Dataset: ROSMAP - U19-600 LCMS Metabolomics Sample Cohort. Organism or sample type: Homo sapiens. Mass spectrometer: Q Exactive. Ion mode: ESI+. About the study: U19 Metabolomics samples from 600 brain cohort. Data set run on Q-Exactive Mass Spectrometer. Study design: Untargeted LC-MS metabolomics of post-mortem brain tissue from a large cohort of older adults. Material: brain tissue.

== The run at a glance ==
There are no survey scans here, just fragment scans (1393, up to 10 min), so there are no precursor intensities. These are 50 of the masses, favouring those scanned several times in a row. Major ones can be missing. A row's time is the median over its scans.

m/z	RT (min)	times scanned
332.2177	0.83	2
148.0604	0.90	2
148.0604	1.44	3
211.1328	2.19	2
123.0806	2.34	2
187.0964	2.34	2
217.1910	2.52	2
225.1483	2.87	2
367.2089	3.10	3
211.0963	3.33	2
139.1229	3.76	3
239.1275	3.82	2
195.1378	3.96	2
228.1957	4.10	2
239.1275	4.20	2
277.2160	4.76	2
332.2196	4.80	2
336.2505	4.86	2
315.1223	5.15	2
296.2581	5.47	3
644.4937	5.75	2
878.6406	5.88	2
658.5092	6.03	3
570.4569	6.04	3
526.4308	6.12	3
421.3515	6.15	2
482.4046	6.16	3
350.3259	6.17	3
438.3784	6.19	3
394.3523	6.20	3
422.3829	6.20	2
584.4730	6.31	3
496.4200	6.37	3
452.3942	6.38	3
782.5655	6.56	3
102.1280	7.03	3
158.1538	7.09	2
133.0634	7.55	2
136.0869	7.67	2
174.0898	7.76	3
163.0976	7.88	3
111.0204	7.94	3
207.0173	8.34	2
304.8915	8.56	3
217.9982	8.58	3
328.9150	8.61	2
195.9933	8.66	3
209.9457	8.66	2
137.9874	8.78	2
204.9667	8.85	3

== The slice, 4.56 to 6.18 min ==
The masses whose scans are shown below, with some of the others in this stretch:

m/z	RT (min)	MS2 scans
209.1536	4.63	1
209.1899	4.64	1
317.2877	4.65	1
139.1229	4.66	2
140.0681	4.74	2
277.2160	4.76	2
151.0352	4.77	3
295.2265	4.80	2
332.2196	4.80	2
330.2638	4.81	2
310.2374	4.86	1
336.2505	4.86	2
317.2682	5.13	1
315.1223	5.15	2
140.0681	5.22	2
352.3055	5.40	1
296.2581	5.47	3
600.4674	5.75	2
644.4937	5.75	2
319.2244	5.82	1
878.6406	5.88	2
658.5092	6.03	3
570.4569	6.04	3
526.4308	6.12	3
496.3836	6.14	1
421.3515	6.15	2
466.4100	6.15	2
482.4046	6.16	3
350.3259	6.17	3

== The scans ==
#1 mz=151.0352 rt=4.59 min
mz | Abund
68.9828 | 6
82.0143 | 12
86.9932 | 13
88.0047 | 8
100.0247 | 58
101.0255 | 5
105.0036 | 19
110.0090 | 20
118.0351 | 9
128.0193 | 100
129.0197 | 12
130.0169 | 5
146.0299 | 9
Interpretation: Probably not a sample metabolite as such: magnesium adduct ion, MgC5H7N2O2+. Confidence 0.79.

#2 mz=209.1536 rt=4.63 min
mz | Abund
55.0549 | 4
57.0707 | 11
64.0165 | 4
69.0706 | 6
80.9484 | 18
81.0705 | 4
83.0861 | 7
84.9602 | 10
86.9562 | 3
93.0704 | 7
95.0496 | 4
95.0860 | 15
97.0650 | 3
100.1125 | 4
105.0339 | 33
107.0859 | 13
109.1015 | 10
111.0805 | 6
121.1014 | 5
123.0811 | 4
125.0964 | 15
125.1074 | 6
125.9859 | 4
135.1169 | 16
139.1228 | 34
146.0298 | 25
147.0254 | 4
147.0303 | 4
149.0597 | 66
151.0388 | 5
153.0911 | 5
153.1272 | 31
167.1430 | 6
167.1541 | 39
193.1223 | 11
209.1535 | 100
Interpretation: Ion formula probably C13H21O2+.

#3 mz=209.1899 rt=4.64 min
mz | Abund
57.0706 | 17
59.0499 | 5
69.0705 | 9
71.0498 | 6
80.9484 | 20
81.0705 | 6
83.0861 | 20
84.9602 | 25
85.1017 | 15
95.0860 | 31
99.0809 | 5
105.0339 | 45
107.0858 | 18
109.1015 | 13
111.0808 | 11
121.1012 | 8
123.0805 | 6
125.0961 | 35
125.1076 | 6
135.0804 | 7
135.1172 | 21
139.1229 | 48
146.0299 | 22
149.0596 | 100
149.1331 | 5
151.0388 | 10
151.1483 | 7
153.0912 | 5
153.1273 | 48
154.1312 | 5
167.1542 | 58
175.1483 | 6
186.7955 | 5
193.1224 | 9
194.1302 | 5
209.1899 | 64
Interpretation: Composition C14H25O+; not identified further.

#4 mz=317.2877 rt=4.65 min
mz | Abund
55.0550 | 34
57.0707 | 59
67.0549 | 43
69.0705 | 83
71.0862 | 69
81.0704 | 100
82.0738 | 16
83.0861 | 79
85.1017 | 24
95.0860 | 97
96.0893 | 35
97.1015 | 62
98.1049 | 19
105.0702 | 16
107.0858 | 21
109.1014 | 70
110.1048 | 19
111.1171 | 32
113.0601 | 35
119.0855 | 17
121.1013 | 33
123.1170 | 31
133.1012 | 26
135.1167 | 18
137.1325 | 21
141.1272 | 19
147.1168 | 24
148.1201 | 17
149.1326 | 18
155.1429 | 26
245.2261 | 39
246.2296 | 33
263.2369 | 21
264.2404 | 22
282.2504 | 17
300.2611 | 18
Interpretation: Ion formula probably C18H38NO3+. What was isolated is the M+1 isotope of that ion. Confidence 0.83.

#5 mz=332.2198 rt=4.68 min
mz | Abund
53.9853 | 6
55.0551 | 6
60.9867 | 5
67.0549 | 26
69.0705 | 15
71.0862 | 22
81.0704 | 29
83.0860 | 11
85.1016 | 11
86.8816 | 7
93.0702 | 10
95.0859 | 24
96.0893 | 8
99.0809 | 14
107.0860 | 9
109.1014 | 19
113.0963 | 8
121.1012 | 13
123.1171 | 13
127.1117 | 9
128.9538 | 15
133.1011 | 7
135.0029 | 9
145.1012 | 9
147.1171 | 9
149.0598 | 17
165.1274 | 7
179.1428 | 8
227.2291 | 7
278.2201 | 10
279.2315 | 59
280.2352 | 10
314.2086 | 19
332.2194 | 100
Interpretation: Ion formula probably C18H31NNaO3+. A better scan would help confirm this. Confidence 0.81.
Peak formulas, by exact mass: m/z 332.2194 C18H31NNaO3+ (precursor) | m/z 279.2315 C18H31O2+ | m/z 179.1428 C12H19O+ | m/z 165.1274 C11H17O+ | m/z 149.0598 C9H9O2+ | m/z 147.1171 C11H15+ | m/z 145.1012 C11H13+ | m/z 133.1011 C10H13+ | m/z 127.1117 C8H15O+ | m/z 123.1171 C9H15+ | m/z 121.1012 C9H13+ | m/z 113.0963 C7H13O+ | m/z 109.1014 C8H13+ | m/z 107.0860 C8H11+ | m/z 99.0809 C6H11O+ | m/z 95.0859 C7H11+ | m/z 93.0702 C7H9+ | m/z 85.1016 C6H13+ | m/z 83.0860 C6H11+ | m/z 81.0704 C6H9+ | m/z 71.0862 C5H11+ | m/z 69.0705 C5H9+ | m/z 67.0549 C5H7+ | m/z 55.0551 C4H7+

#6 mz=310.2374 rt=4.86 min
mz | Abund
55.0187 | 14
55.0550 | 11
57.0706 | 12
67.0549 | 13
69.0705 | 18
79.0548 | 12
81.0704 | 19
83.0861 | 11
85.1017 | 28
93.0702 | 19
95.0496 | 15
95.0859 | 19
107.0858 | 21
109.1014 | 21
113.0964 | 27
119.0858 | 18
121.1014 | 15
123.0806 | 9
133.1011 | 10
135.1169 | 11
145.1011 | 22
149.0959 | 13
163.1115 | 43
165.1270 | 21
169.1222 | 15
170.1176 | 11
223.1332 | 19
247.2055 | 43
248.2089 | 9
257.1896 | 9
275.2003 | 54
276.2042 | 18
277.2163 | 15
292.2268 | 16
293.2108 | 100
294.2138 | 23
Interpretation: Tentatively the lipid FA 18:3;O2 amide (C18H31NO3, [M+H]+). Confidence 0.53.
Peak formulas, by exact mass: m/z 293.2108 C18H29O3+ | m/z 292.2268 C18H30NO2+ | m/z 275.2003 C18H27O2+ | m/z 257.1896 C18H25O+ | m/z 247.2055 C17H27O+ | m/z 223.1332 C13H19O3+ | m/z 170.1176 C9H16NO2+ | m/z 169.1222 C10H17O2+ | m/z 165.1270 C11H17O+ | m/z 163.1115 C11H15O+ | m/z 149.0959 C10H13O+ | m/z 145.1011 C11H13+ | m/z 135.1169 C10H15+ | m/z 133.1011 C10H13+ | m/z 123.0806 C8H11O+ | m/z 121.1014 C9H13+ | m/z 119.0858 C9H11+ | m/z 113.0964 C7H13O+ | m/z 109.1014 C8H13+ | m/z 107.0858 C8H11+ | m/z 95.0859 C7H11+ | m/z 95.0496 C6H7O+ | m/z 93.0702 C7H9+ | m/z 85.1017 C6H13+ | m/z 83.0861 C6H11+ | m/z 81.0704 C6H9+ | m/z 79.0548 C6H7+ | m/z 69.0705 C5H9+ | m/z 67.0549 C5H7+ | m/z 57.0706 C4H9+ | m/z 55.0550 C4H7+ | m/z 55.0187 C3H3O+

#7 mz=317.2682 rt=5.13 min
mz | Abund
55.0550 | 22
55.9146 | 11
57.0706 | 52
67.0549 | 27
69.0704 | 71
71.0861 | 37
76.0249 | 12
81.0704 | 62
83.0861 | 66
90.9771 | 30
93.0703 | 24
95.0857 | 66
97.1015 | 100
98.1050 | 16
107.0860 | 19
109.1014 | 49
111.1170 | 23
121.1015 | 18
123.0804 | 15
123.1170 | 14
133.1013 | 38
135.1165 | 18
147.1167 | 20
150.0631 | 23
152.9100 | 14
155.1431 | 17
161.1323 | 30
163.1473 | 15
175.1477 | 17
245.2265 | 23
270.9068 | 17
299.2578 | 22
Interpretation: Formula C18H36O4, ion [M+H]+. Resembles 9,10-Dihydroxystearic acid (CCCCCCCCC(O)C(O)CCCCCCCC(=O)O) but not peak for peak; possibly an isomer. The spectrum does not place double bonds or branches.
Peak formulas, by exact mass: m/z 109.1014 C8H13+ | m/z 97.1015 C7H13+ | m/z 95.0857 C7H11+ | m/z 83.0861 C6H11+ | m/z 81.0704 C6H9+ | m/z 71.0861 C5H11+ | m/z 69.0704 C5H9+ | m/z 67.0549 C5H7+ | m/z 57.0706 C4H9+ | m/z 55.0550 C4H7+

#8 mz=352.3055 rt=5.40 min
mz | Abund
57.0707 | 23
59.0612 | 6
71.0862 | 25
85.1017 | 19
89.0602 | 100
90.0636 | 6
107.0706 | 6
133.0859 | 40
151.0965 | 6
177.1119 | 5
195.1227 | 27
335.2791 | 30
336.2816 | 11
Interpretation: Likely formula C18H38O5 ([M+NH4]+, ion C18H42NO5+). Confidence 0.95. Class: Organooxygen compounds.
Peak formulas, by exact mass: m/z 335.2791 C18H39O5+ | m/z 195.1227 C8H19O5+ | m/z 151.0965 C6H15O4+ | m/z 107.0706 C4H11O3+ | m/z 85.1017 C6H13+ | m/z 71.0862 C5H11+ | m/z 57.0707 C4H9+
Chance of each structure for C18H38O5 [M+NH4]+: 0.37 2-[2-[2-(2-decoxyethoxy)ethoxy]ethoxy]ethanol, CCCCCCCCCCOCCOCCOCCOCCO | 0.05 2-[2-[2-[2-(8-methylnonoxy)ethoxy]ethoxy]ethoxy]ethanol, CC(C)CCCCCCCOCCOCCOCCOCCO | 0.58 none of these

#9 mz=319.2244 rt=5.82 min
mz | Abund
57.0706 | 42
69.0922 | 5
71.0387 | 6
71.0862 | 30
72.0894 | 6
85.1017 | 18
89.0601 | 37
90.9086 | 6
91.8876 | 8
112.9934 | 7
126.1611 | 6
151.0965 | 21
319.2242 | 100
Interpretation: Composition C18H32NaO3+; not identified further. Another ion of the same compound would help confirm this. Confidence 0.97.
Peak formulas, by exact mass: m/z 319.2242 C18H32NaO3+ (precursor) | m/z 85.1017 C6H13+ | m/z 71.0862 C5H11+ | m/z 57.0706 C4H9+

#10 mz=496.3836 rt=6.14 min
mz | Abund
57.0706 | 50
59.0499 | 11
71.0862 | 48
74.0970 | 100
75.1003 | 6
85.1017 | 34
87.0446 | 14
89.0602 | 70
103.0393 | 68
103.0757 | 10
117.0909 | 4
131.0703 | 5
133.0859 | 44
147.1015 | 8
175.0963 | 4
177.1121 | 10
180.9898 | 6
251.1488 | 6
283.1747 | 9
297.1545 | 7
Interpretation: Composition C25H54NO8+; not identified further. Confidence 0.93.
Peak formulas, by exact mass: m/z 297.1545 C12H25O8+ | m/z 283.1747 C12H27O7+ | m/z 251.1488 C11H23O6+ | m/z 177.1121 C8H17O4+ | m/z 175.0963 C8H15O4+ | m/z 147.1015 C7H15O3+ | m/z 133.0859 C6H13O3+ | m/z 131.0703 C6H11O3+ | m/z 117.0909 C6H13O2+ | m/z 103.0757 C5H11O2+ | m/z 103.0393 C4H7O3+ | m/z 89.0602 C4H9O2+ | m/z 87.0446 C4H7O2+ | m/z 85.1017 C6H13+ | m/z 71.0862 C5H11+ | m/z 59.0499 C3H7O+ | m/z 57.0706 C4H9+

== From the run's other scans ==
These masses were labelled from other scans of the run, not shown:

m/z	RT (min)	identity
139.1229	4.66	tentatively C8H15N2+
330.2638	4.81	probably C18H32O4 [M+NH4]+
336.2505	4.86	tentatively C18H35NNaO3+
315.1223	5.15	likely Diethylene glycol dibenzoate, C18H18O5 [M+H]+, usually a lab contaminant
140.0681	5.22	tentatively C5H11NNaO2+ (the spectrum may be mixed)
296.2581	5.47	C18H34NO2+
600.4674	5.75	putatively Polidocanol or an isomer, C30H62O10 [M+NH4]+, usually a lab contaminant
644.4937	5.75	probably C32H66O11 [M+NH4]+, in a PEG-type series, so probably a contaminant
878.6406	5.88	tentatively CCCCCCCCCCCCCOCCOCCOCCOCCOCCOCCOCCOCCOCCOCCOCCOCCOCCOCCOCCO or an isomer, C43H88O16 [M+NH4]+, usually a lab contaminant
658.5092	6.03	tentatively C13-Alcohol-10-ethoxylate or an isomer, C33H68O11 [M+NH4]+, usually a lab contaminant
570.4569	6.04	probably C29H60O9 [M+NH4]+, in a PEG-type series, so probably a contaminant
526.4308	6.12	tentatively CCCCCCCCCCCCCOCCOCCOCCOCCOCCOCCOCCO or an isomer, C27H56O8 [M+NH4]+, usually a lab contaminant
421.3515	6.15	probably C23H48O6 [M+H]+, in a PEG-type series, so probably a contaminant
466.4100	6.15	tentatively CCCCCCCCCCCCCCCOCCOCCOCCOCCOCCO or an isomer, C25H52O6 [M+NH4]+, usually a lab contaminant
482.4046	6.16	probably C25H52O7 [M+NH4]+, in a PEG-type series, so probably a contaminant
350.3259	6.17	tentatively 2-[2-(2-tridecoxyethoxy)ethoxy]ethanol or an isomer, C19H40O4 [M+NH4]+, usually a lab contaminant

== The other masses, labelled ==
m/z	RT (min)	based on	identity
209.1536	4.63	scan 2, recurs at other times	tentatively C13H21O2+ (perhaps background, or a peak's tail)
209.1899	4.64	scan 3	probably C14H25O+
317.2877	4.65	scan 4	perhaps an isotope peak of C18H38NO3+
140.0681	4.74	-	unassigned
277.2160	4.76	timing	probably [M+H-2H2O]+ of the molecule that gives 330.2638 (C18H32O4)
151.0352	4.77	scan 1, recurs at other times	probably a magnesium adduct ion (perhaps background, or a peak's tail)
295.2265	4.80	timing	probably [M+H-H2O]+ of the molecule that gives 330.2638 (C18H32O4)
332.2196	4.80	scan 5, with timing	probably [M+Na]+ of the molecule that gives 310.2374 (tentatively FA 18:3;O2 amide)
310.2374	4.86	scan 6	tentatively FA 18:3;O2 amide, C18H31NO3 [M+H]+
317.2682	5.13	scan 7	tentatively 9,10-Dihydroxystearic acid or an isomer, C18H36O4 [M+H]+
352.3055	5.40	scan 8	probably C18H38O5 [M+NH4]+, in a PEG-type series, so probably a contaminant
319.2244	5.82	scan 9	probably C18H32NaO3+
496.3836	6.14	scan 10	C25H54NO8+

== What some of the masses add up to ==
- At 4.81 min, 3 masses probably come from one molecule, C18H32O4: 330.2638 [M+NH4]+, 295.2265 [M+H-H2O]+ and 277.2160 [M+H-2H2O]+.
- At 4.86 min, 2 masses probably come from one molecule, tentatively FA 18:3;O2 amide (C18H31NO3): 310.2374 [M+H]+ and 332.2196 [M+Na]+.